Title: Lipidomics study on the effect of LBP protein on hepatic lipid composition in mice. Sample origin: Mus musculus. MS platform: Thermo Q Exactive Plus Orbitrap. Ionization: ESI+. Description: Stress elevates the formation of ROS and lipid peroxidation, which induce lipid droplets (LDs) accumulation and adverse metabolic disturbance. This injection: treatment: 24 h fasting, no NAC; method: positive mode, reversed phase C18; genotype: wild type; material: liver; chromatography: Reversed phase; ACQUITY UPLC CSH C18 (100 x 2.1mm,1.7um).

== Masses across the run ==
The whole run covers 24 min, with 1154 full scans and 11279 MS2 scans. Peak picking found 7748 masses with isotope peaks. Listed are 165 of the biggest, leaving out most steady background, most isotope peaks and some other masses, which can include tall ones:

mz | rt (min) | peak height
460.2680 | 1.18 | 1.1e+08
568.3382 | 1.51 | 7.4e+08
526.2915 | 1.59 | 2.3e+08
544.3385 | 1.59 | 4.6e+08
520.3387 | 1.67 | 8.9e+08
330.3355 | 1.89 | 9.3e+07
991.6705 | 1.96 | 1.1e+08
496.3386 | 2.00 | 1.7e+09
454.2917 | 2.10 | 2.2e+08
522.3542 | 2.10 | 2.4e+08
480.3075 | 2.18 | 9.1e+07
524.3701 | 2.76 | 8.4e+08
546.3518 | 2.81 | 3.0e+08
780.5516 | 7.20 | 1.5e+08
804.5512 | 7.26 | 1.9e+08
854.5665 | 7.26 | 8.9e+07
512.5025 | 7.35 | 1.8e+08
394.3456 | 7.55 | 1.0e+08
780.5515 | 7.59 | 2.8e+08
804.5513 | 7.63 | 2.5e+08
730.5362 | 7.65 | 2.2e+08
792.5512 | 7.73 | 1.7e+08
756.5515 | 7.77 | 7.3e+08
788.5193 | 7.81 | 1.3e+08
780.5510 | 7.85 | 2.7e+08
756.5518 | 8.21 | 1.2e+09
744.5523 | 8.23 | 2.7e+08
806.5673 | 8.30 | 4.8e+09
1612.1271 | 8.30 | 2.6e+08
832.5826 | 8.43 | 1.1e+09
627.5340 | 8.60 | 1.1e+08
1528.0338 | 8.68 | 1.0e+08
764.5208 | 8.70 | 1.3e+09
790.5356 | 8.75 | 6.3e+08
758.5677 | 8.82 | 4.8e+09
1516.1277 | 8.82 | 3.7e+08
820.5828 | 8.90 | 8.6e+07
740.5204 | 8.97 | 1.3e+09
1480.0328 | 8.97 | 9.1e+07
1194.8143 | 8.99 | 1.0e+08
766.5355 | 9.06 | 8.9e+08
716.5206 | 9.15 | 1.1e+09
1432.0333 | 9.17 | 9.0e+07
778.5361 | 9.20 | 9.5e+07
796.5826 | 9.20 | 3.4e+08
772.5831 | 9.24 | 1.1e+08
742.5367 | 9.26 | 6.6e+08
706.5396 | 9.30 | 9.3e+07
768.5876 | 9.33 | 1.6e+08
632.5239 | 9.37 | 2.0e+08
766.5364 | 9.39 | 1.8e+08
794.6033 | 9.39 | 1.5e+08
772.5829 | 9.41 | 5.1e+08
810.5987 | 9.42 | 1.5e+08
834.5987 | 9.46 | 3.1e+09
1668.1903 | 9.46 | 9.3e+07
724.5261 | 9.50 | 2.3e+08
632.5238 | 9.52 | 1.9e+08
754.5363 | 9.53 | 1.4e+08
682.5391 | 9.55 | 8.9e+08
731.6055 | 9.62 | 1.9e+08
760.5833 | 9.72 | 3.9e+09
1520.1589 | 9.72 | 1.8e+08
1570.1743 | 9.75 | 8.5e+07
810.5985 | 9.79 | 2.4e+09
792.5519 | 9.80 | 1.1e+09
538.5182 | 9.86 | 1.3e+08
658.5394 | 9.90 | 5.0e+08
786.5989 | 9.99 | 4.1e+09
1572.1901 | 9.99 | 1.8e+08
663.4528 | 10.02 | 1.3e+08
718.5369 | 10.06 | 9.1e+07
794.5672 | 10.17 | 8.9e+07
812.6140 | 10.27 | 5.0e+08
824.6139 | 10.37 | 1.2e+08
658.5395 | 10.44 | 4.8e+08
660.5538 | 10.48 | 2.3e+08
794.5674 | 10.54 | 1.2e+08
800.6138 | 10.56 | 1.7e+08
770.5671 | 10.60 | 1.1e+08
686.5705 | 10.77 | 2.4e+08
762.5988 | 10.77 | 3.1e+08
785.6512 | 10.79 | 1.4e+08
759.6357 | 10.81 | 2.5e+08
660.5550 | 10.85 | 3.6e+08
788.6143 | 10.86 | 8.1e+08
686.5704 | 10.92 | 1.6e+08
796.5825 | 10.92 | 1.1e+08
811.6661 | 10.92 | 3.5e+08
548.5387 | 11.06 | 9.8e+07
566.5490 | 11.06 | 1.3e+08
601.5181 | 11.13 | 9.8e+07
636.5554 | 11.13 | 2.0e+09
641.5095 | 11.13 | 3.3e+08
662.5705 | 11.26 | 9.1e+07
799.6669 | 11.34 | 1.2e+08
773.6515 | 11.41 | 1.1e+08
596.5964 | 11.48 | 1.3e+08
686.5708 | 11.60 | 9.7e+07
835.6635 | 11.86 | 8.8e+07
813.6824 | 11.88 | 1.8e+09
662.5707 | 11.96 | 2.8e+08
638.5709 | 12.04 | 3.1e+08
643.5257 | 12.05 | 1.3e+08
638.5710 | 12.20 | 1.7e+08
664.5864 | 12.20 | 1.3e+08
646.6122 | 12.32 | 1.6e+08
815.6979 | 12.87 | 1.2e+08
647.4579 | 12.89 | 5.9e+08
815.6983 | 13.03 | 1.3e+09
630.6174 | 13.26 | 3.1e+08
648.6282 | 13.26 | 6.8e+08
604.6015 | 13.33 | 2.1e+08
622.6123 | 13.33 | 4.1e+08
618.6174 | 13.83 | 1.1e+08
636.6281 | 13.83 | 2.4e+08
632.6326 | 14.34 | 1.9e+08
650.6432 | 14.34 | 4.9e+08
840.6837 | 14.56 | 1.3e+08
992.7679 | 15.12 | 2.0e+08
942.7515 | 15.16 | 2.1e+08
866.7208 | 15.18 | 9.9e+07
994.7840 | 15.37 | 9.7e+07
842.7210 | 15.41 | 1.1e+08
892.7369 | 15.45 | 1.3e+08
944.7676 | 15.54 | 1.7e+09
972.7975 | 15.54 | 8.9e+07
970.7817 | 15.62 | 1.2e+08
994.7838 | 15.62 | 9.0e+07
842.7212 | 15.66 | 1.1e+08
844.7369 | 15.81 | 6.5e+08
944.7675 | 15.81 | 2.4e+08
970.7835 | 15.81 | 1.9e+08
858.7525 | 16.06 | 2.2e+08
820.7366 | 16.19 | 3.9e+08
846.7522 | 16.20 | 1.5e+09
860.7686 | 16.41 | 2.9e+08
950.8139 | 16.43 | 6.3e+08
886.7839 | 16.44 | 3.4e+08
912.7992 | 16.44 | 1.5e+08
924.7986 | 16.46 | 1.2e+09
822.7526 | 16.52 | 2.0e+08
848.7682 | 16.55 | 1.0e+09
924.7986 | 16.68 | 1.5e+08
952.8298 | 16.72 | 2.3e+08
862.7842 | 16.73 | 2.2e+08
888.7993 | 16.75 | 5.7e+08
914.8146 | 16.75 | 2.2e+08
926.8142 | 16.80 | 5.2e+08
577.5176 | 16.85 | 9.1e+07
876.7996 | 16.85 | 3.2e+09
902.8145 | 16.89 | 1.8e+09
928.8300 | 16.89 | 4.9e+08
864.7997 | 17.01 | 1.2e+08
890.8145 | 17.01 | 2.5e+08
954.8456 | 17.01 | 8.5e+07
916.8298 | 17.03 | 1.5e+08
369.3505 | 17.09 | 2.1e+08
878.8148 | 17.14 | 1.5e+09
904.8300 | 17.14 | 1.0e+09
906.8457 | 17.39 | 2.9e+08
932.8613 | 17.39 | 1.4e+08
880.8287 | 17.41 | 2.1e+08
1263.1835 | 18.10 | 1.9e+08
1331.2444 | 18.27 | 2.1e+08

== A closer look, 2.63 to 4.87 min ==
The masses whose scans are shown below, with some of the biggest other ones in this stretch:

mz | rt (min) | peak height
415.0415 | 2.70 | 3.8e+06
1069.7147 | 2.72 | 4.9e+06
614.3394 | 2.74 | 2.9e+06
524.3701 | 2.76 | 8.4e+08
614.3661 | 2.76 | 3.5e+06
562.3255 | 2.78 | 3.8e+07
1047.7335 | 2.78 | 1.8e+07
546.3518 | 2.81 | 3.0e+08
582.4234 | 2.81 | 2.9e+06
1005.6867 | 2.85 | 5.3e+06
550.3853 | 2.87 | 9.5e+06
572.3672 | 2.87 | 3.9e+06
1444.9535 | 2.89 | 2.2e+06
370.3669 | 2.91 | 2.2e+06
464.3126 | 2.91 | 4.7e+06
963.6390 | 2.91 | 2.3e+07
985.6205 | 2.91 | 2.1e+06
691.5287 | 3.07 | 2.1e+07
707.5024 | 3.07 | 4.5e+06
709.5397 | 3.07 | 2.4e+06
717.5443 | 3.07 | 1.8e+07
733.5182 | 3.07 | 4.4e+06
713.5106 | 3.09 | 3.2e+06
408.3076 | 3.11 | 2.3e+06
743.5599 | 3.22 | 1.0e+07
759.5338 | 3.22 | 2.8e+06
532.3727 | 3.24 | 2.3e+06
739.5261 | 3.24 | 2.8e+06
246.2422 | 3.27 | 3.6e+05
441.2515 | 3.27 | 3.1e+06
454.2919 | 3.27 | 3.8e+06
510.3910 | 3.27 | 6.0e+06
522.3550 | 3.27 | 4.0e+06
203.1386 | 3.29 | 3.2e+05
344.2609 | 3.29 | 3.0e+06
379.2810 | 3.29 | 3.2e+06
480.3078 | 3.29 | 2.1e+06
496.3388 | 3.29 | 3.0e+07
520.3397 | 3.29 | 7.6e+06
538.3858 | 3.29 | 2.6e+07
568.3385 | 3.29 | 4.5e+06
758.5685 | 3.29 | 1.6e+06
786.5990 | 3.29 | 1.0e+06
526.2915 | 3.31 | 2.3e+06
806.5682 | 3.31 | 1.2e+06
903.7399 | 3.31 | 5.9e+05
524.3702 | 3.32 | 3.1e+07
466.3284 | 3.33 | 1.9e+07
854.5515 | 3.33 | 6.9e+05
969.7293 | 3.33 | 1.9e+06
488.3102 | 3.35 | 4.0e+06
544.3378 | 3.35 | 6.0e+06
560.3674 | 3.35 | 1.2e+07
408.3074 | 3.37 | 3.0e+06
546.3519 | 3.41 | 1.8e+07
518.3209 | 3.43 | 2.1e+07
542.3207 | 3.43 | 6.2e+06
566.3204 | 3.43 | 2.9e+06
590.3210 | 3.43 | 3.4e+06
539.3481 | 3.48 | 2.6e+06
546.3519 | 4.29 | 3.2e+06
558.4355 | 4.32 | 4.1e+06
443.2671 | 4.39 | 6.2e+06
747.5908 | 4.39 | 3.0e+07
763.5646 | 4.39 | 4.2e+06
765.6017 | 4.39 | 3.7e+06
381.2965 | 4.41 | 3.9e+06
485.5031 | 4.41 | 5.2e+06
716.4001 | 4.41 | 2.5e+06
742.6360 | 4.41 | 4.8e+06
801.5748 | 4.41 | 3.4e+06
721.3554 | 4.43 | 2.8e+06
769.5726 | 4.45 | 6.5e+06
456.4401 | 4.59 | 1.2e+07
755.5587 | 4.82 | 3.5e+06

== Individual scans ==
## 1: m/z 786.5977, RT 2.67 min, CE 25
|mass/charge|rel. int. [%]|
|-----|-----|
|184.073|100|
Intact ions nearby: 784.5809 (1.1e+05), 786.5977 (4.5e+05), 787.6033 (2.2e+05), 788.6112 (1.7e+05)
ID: Level 3: PC 36:2 | C44H84NO8P | [M+H]+. Sum composition; the individual chains are not resolved.
Assigned peaks: 184.073 = C5H15NO4P+

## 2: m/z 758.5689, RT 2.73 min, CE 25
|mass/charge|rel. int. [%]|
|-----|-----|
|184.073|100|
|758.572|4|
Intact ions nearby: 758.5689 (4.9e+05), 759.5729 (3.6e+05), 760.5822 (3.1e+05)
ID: [M+H]+ of PC 34:2, C42H80NO8P (rule-based lipid annotation).
Assigned peaks: 758.572 = precursor | 184.073 = C5H15NO4P+

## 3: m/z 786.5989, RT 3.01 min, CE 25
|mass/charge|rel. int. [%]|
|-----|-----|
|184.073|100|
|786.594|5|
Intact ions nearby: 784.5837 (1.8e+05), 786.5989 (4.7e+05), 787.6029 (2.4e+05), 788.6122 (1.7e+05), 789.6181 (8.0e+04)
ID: Ion formula C44H85NO8P+; adduct and structure open. Confidence 1.00. Likely class: Glycerophospholipids.
Assigned peaks: 786.594 = precursor | 184.073 = C5H15NO4P+

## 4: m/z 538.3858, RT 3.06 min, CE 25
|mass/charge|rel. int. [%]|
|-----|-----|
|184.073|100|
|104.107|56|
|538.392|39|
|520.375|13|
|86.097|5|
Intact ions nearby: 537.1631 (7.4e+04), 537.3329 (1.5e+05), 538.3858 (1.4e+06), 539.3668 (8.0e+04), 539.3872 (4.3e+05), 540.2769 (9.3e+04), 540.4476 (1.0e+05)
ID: lysophosphatidylcholine; LPC 19:0; C27H56NO7P; [M+H]+.
Assigned peaks: 538.392 = precursor | 520.375 = C27H55NO6P+ (loss of H2O) | 184.073 = C5H15NO4P+ | 104.107 = C5H14NO+ | 86.097 = C5H12N+

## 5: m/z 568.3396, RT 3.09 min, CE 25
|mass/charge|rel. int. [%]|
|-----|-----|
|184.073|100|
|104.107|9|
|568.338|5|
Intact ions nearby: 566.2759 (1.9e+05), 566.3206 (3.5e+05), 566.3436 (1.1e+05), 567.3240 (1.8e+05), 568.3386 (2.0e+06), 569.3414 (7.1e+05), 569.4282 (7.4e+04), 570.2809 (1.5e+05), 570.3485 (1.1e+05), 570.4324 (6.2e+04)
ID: LPC 22:6, C30H50NO7P, [M+H]+; lysophosphatidylcholine by its class-specific fragments. The chain is known only by its carbons and double bonds.
Assigned peaks: 568.338 = precursor | 184.073 = C5H15NO4P+ | 104.107 = C5H14NO+

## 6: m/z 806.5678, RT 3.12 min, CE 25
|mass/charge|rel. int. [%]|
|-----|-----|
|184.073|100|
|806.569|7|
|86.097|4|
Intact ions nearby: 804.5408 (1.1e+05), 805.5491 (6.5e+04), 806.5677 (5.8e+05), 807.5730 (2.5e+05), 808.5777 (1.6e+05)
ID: Lipid: PC 38:6 (C46H80NO8P, [M+H]+).
Assigned peaks: 806.569 = precursor | 184.073 = C5H15NO4P+ | 86.097 = C5H12N+

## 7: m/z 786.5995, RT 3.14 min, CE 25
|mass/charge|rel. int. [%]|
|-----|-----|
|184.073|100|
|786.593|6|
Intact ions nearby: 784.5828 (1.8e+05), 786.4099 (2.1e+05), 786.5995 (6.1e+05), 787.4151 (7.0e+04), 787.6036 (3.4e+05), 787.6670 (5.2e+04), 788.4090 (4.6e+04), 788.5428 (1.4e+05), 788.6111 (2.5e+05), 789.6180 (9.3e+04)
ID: PC 36:2, C44H84NO8P, [M+H]+; phosphatidylcholine by its class-specific fragments. Sum composition; the individual chains are not resolved.
Assigned peaks: 786.593 = precursor | 184.073 = C5H15NO4P+

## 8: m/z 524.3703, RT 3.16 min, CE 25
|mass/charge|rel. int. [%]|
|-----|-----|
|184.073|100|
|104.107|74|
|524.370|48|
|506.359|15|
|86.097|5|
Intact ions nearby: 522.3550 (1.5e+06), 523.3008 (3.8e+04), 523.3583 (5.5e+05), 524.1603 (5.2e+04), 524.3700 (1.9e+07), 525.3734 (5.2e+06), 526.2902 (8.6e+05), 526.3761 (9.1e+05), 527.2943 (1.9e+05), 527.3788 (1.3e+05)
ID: Level 3: LPC 18:0 | C26H54NO7P | [M+H]+. Branching and the place of the chain on the backbone are not determined.
Assigned peaks: 524.370 = precursor | 506.359 = C26H53NO6P+ (loss of H2O) | 184.073 = C5H15NO4P+ | 104.107 = C5H14NO+ | 86.097 = C5H12N+

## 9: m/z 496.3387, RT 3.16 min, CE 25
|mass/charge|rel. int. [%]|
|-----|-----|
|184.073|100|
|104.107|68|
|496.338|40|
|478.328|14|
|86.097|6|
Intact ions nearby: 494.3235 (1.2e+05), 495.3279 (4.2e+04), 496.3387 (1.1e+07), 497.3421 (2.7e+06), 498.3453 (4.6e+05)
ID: Fragments are those of a lysophosphatidylcholine. Mass fits LPC 16:0, C24H50NO7P, as [M+H]+. Branching and the place of the chain on the backbone are not determined.
Assigned peaks: 496.338 = precursor | 478.328 = C24H49NO6P+ (loss of H2O) | 184.073 = C5H15NO4P+ | 104.107 = C5H14NO+ | 86.097 = C5H12N+

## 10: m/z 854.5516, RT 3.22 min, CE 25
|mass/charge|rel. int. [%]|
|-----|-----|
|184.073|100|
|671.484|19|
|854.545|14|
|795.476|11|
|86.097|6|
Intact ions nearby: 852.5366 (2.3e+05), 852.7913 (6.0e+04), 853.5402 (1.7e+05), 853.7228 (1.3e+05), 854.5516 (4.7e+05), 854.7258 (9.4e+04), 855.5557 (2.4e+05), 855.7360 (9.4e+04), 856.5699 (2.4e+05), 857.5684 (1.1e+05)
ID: Ion formula probably C46H81NO11P+. Confidence 0.72.
Assigned peaks: 184.073 = C5H15NO4P+ | 86.097 = C5H12N+

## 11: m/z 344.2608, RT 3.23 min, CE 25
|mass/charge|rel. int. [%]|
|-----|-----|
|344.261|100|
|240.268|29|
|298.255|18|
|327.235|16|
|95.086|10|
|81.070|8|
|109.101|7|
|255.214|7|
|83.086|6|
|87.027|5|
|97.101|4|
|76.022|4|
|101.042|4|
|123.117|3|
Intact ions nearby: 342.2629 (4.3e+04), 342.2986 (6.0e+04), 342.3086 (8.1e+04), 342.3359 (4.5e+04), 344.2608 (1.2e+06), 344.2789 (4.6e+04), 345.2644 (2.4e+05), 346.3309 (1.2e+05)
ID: Likely formula C19H37NO2S ([M+H]+, ion C19H38NO2S+). Confidence 0.89. Likely class: Carboxylic acids and derivatives.
Assigned peaks: 344.261 = precursor | 327.235 = C19H35O2S+ (loss of NH3) | 255.214 = C16H31S+ (loss of C3H7NO2) | 240.268 = C16H34N+ | 123.117 = C9H15+ | 109.101 = C8H13+ | 101.042 = C5H9S+ | 97.101 = C7H13+ | 95.086 = C7H11+ | 87.027 = C4H7S+ | 83.086 = C6H11+ | 81.070 = C6H9+ | 76.022 = C2H6NS+
Candidates for C19H37NO2S [M+H]+, with the chance of each: CCCCCCCCCCCCCCCC1NC(C(=O)O)CS1 (in silico) 0.22 | something else 0.78

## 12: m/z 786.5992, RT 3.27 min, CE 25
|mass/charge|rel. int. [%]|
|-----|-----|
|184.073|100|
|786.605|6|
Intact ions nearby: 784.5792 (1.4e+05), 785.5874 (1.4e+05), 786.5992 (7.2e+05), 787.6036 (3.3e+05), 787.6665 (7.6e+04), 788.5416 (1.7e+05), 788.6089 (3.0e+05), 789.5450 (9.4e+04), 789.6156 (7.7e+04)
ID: Ion formula C44H85NO8P+; adduct and structure open. Confidence 1.00. Likely class: Glycerophospholipids.
Assigned peaks: 786.605 = precursor | 184.073 = C5H15NO4P+

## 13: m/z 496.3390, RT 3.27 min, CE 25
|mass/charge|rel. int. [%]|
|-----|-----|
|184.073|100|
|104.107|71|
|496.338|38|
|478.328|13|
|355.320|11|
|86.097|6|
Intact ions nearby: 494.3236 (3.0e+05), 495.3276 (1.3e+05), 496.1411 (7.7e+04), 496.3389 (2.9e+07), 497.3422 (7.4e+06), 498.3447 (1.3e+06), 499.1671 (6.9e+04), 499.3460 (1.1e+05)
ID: Ion formula C24H51NO7P+; adduct and structure open. Confidence 0.99. Likely class: Glycerophospholipids.
Assigned peaks: 496.338 = precursor | 478.328 = C24H49NO6P+ (loss of H2O) | 184.073 = C5H15NO4P+ | 104.107 = C5H14NO+ | 86.097 = C5H12N+

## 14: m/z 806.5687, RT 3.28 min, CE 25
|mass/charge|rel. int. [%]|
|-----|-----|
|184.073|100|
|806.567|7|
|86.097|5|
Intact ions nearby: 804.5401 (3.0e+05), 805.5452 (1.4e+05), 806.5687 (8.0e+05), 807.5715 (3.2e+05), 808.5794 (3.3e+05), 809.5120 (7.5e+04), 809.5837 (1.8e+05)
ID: Lipid PC 38:6 (C46H80NO8P, [M+H]+); chains and positions are not fixed. Confidence 0.96.
Assigned peaks: 806.567 = precursor | 184.073 = C5H15NO4P+ | 86.097 = C5H12N+

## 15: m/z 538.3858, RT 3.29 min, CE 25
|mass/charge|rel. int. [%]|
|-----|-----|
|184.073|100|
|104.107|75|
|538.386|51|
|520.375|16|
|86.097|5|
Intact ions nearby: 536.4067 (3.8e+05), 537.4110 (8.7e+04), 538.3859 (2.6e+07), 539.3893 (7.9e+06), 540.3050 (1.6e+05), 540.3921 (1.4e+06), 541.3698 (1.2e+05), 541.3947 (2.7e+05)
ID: Level 3: LPC 19:0 | C27H56NO7P | [M+H]+. Branching and the place of the chain on the backbone are not determined.
Assigned peaks: 538.386 = precursor | 520.375 = C27H55NO6P+ (loss of H2O) | 184.073 = C5H15NO4P+ | 104.107 = C5H14NO+ | 86.097 = C5H12N+

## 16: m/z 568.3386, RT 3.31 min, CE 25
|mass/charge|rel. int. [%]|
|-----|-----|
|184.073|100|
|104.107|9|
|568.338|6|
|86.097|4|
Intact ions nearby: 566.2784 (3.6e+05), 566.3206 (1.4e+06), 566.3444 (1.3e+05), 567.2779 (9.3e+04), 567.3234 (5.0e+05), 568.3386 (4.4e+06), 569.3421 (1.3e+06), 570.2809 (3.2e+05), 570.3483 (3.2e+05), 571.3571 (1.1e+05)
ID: lysophosphatidylcholine; LPC 22:6; C30H50NO7P; [M+H]+. The chain is known only by its carbons and double bonds.
Assigned peaks: 568.338 = precursor | 184.073 = C5H15NO4P+ | 104.107 = C5H14NO+ | 86.097 = C5H12N+

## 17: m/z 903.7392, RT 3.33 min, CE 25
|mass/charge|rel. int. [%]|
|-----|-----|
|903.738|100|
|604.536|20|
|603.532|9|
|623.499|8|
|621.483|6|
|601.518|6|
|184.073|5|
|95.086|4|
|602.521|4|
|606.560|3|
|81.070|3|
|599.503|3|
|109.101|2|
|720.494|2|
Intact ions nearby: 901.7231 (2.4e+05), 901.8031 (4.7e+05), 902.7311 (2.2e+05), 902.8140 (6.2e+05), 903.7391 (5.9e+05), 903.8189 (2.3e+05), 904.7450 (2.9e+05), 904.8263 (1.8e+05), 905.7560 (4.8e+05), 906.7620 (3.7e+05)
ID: Ion formula C57H100NaO6+; adduct and structure open. Confidence 0.93. Likely class: Glycerolipids.
Assigned peaks: 903.738 = precursor | 621.483 = C39H66NaO4+ | 603.532 = C37H72NaO4+ | 109.101 = C8H13+ | 95.086 = C7H11+ | 81.070 = C6H9+

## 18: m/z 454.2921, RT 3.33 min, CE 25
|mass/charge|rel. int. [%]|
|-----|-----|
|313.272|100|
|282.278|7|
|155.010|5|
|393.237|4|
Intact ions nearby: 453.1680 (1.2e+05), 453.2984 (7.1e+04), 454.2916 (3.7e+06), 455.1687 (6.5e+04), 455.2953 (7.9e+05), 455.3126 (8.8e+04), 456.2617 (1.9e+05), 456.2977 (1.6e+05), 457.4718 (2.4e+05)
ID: Fragments are those of a lysophosphatidylethanolamine. Mass fits LPE 16:0, C21H44NO7P, as [M+H]+. The spectrum gives chain length, not branching or attachment site.
Assigned peaks: 155.010 = C3H8O5P+

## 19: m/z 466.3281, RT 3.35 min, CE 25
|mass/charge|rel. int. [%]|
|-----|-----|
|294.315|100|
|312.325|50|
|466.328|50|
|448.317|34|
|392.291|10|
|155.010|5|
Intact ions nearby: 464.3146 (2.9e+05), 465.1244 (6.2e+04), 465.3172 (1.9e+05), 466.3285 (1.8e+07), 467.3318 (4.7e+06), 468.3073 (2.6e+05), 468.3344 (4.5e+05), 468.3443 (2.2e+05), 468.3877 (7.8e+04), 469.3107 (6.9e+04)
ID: Ion formula C23H49NO6P+; adduct and structure open. Confidence 1.00. Likely class: Glycerophospholipids.
Assigned peaks: 466.328 = precursor | 448.317 = C23H47NO5P+ (loss of H2O) | 392.291 = C20H43NO4P+ (loss of C3H6O2) | 312.325 = C20H42NO+ | 294.315 = C20H40N+ | 155.010 = C3H8O5P+

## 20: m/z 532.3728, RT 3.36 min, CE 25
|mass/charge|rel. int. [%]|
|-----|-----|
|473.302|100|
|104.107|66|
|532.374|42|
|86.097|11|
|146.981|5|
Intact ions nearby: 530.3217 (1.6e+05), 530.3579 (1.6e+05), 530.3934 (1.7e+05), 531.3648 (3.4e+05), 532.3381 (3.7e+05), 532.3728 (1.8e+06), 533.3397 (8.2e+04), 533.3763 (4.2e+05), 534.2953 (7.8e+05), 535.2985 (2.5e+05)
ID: Probably LPC O-18:0, C26H56NO6P, as [M+Na]+. Confidence 0.84.
Assigned peaks: 532.374 = precursor | 473.302 = C23H47NaO6P+ (loss of C3H9N) | 146.981 = C2H5NaO4P+ | 104.107 = C5H14NO+ | 86.097 = C5H12N+

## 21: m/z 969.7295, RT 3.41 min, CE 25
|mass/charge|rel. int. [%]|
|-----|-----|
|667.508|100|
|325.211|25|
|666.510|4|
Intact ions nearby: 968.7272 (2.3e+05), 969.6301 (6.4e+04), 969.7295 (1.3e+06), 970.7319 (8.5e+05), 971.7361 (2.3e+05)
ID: Ion formula probably C61H102KO6+.
Assigned peaks: 667.508 = C41H72KO4+

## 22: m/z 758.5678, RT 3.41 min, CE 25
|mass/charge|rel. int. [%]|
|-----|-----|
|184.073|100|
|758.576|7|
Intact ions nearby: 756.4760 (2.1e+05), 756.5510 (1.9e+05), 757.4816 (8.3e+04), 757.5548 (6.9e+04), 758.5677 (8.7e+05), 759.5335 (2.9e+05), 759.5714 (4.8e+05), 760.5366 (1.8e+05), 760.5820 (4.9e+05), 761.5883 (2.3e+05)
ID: Lipid PC 34:2 (C42H80NO8P, [M+H]+); chains and positions are not fixed. Confidence 0.99.
Assigned peaks: 758.576 = precursor | 184.073 = C5H15NO4P+

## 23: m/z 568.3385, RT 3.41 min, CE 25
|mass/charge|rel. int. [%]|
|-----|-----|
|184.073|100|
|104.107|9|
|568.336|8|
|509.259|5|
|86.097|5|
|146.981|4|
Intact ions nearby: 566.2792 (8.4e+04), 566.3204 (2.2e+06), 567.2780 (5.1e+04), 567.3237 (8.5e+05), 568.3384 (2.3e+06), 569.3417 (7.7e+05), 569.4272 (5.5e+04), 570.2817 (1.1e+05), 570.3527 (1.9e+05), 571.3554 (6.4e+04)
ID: Probably LPC 22:6, C30H50NO7P, as [M+H]+. Confidence 0.84.
Assigned peaks: 568.336 = precursor | 184.073 = C5H15NO4P+ | 104.107 = C5H14NO+ | 86.097 = C5H12N+

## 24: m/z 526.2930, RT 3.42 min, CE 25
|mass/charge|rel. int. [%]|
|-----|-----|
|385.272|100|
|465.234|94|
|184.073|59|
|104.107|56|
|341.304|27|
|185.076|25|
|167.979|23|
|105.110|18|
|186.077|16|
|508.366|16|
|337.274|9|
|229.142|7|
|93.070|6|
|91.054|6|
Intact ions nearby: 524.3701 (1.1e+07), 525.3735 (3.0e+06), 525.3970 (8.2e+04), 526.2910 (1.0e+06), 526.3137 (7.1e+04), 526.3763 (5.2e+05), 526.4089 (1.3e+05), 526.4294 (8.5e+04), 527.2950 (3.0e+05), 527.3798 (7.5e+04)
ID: Fragments with one fitting formula: 104.107 C5H14NO+, 93.070 C7H9+, 91.054 C7H7+. Commonly read as 104.107 (choline), though other structures fit.

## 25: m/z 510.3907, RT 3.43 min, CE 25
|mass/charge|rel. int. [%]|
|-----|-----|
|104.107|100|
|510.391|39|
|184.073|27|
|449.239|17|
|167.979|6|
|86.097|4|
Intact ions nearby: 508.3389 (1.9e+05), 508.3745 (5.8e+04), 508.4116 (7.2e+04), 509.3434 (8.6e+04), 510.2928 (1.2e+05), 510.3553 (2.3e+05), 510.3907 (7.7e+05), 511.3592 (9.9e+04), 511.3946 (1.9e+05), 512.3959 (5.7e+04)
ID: Appears at about the same time as scan 20, and the two masses fit one molecule, C26H56NO6P, as [M+Na]+ there and [M+H]+ here. A weak lead: LPC O-18:0, C26H56NO6P, [M+H]+. Confidence 0.68.
Assigned peaks: 510.391 = precursor | 184.073 = C5H15NO4P+ | 104.107 = C5H14NO+ | 86.097 = C5H12N+

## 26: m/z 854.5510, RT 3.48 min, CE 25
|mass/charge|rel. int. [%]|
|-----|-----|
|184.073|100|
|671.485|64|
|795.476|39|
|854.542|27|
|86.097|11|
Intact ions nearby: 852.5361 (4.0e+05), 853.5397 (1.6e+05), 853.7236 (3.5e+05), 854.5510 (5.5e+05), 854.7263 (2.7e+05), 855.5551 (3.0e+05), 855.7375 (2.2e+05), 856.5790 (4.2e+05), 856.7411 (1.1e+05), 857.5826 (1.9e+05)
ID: Ion formula probably C46H81NO11P+. A better scan would help confirm this. Confidence 0.70.
Assigned peaks: 671.485 = C34H72O10P+ | 184.073 = C5H15NO4P+ | 86.097 = C5H12N+

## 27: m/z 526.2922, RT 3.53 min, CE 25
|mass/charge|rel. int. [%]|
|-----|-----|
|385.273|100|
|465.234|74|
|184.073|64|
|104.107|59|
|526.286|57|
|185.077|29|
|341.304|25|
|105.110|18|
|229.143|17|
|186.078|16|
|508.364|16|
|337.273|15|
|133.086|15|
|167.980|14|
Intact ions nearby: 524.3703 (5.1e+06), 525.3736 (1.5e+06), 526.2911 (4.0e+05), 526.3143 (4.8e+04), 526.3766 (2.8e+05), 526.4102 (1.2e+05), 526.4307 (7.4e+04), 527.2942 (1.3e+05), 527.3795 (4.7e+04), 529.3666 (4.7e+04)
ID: Fragments with one fitting formula: 133.086 C6H13O3+, 104.107 C5H14NO+. Commonly read as 104.107 (choline), though other structures fit. The spectrum may be mixed.

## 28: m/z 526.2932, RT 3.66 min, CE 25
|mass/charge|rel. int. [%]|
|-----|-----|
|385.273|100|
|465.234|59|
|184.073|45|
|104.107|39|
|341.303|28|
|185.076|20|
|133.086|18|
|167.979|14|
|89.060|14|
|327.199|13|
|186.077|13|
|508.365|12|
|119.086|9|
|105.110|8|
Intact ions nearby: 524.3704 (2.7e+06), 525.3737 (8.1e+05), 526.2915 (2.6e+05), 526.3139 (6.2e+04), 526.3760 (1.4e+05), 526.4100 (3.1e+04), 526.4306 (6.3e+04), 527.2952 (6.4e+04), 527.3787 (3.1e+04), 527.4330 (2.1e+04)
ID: Ion formula probably C27H45NO7P+. The spectrum may be mixed.

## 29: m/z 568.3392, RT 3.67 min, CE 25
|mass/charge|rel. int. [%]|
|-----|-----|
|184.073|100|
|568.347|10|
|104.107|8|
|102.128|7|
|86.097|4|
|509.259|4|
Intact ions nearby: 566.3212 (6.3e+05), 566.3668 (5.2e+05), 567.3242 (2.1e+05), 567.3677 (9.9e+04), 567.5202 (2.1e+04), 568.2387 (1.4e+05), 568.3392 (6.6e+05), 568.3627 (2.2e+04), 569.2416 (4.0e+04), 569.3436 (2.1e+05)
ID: Probably LPC 22:6, C30H50NO7P, as [M+H]+. Confidence 0.84.
Assigned peaks: 568.347 = precursor | 184.073 = C5H15NO4P+ | 104.107 = C5H14NO+ | 102.128 = C6H16N+ | 86.097 = C5H12N+

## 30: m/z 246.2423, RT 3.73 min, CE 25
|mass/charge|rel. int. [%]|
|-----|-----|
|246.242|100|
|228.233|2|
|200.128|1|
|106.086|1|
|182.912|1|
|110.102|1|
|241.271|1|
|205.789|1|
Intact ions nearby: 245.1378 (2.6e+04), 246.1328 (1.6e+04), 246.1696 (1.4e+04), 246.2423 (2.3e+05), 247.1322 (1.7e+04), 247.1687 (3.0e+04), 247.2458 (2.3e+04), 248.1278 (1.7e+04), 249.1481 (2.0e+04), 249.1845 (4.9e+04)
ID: Ion formula C14H32NO2+; adduct and structure open.

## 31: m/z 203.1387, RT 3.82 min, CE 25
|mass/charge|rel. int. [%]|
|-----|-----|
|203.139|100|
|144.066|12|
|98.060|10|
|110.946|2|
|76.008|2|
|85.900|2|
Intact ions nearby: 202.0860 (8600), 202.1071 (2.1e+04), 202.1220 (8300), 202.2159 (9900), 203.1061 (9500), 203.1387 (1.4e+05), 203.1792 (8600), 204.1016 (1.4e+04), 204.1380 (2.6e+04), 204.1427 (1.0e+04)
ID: Ion formula probably C9H19N2O3+. Confidence 0.90. Likely class: Carboxylic acids and derivatives.
Assigned peaks: 203.139 = precursor | 144.066 = C6H10NO3+ (loss of C3H9N) | 98.060 = C5H8NO+
Candidates for C9H19N2O3 [M]+, with the chance of each: C[N+](C)(C)CCCC(=O)NCC(=O)O (in silico) 0.13 | C[N+](C)(C)CC(=O)NCCCC(=O)O (in silico) 0.03 | something else 0.84

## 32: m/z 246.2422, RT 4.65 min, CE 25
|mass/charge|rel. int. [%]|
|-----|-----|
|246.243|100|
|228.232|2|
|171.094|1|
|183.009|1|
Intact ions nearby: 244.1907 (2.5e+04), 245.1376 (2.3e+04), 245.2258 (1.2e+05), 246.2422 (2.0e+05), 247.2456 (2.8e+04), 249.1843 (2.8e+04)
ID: Ion formula C14H32NO2+; adduct and structure open. Confidence 0.95.
Assigned peaks: 246.243 = precursor | 228.232 = C14H30NO+ (loss of H2O)

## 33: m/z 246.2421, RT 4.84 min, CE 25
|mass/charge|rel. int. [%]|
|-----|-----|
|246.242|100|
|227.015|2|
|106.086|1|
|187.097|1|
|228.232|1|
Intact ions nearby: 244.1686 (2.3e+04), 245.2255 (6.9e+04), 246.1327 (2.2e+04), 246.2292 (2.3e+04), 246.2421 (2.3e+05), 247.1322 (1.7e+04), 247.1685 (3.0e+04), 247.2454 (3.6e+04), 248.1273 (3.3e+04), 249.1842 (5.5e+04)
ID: Ion formula C14H32NO2+; adduct and structure open.

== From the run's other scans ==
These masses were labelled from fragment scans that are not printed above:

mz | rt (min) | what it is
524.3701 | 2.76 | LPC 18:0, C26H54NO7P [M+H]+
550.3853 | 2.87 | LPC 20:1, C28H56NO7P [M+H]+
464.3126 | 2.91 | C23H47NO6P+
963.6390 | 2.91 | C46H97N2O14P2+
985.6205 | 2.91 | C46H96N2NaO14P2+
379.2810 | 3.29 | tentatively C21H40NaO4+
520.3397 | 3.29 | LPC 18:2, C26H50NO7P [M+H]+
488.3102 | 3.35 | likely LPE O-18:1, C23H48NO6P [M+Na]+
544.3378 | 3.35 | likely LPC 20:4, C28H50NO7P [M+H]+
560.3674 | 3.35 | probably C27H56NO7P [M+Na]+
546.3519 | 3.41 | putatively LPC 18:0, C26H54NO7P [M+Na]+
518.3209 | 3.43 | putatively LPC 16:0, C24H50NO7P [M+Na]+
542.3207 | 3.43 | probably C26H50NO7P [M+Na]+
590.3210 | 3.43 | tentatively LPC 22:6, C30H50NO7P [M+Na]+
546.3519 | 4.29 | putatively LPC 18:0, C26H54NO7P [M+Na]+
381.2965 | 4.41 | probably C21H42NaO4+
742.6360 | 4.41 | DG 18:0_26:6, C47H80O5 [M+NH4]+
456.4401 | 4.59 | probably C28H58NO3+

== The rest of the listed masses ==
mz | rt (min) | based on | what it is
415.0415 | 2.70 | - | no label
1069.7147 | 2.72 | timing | probably [2M+Na]+ of the molecule that gives 524.3701 (LPC 18:0)
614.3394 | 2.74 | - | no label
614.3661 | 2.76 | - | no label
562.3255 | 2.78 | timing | probably [M+K]+ of the molecule that gives 524.3701 (LPC 18:0)
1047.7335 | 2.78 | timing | probably [2M+H]+ of the molecule that gives 524.3701 (LPC 18:0)
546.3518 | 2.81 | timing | probably [M+Na]+ of the molecule that gives 524.3701 (LPC 18:0)
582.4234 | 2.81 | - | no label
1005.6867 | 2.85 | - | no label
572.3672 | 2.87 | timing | probably [M+Na]+ of the molecule that gives 550.3853 (LPC 20:1)
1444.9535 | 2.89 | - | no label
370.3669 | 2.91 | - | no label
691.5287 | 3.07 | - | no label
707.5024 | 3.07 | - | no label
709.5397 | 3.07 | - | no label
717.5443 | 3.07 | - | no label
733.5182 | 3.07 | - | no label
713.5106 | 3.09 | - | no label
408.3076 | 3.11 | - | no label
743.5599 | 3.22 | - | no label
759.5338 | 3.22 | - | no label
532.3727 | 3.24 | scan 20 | likely LPC O-18:0, C26H56NO6P [M+Na]+
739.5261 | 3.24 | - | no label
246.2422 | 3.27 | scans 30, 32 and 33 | probably C14H32NO2+
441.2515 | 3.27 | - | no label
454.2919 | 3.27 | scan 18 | LPE 16:0, C21H44NO7P [M+H]+
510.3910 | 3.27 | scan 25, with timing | probably [M+H]+ of the molecule that gives 532.3727 (likely LPC O-18:0)
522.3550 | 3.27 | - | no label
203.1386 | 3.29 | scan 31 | tentatively C9H19N2O3+
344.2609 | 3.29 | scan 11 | probably C19H37NO2S [M+H]+
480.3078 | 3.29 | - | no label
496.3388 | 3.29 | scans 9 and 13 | LPC 16:0, C24H50NO7P [M+H]+
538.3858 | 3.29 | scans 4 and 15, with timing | probably [M+H]+ of the molecule that gives 560.3674 (C27H56NO7P)
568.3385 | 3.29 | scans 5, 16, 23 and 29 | LPC 22:6, C30H50NO7P [M+H]+
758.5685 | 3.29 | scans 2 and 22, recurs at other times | PC 34:2, C42H80NO8P [M+H]+ (perhaps background, or a peak's tail)
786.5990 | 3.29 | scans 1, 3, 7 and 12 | PC 36:2, C44H84NO8P [M+H]+
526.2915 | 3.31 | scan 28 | tentatively C27H45NO7P+ (the spectrum may be mixed)
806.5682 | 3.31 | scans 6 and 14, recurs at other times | PC 38:6, C46H80NO8P [M+H]+ (perhaps background, or a peak's tail)
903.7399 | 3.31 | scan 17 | C57H100NaO6+
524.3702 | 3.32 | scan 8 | LPC 18:0, C26H54NO7P [M+H]+
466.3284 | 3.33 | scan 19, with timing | probably [M+H]+ of the molecule that gives 488.3102 (likely LPE O-18:1)
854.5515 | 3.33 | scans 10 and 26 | tentatively C46H81NO11P+
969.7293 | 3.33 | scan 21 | tentatively C61H102KO6+
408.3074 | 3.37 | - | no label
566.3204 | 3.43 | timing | probably [M+Na]+ of the molecule that gives 544.3378 (likely LPC 20:4)
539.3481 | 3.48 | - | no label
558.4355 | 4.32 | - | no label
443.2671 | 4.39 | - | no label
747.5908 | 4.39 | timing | probably [M+Na]+ of the molecule that gives 742.6360 (DG 18:0_26:6)
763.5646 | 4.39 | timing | probably [M+K]+ of the molecule that gives 742.6360 (DG 18:0_26:6)
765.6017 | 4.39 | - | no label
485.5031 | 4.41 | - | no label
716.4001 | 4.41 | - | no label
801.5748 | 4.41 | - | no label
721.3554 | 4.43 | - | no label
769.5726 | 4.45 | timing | probably [M+2Na-H]+ of the molecule that gives 742.6360 (DG 18:0_26:6)
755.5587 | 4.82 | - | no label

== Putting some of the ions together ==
- At 2.76 min, 5 masses probably come from one molecule, LPC 18:0 (C26H54NO7P): 524.3701 [M+H]+, 546.3518 [M+Na]+, 562.3255 [M+K]+, 1047.7335 [2M+H]+ and 1069.7147 [2M+Na]+.
- At 2.87 min, 2 masses probably come from one molecule, LPC 20:1 (C28H56NO7P): 550.3853 [M+H]+ and 572.3672 [M+Na]+.
- At 3.24 min, 2 masses probably come from one molecule, likely LPC O-18:0 (C26H56NO6P): 532.3727 [M+Na]+ and 510.3910 [M+H]+.
- At 3.35 min, 2 masses probably come from one molecule, likely LPC 20:4 (C28H50NO7P): 544.3378 [M+H]+ and 566.3204 [M+Na]+.
- At 3.35 min, 2 masses probably come from one molecule, likely LPE O-18:1 (C23H48NO6P): 488.3102 [M+Na]+ and 466.3284 [M+H]+.
- At 3.35 min, 2 masses probably come from one molecule, C27H56NO7P: 560.3674 [M+Na]+ and 538.3858 [M+H]+.
- At 4.41 min, 4 masses probably come from one molecule, DG 18:0_26:6 (C47H80O5): 742.6360 [M+NH4]+, 747.5908 [M+Na]+, 763.5646 [M+K]+ and 769.5726 [M+2Na-H]+.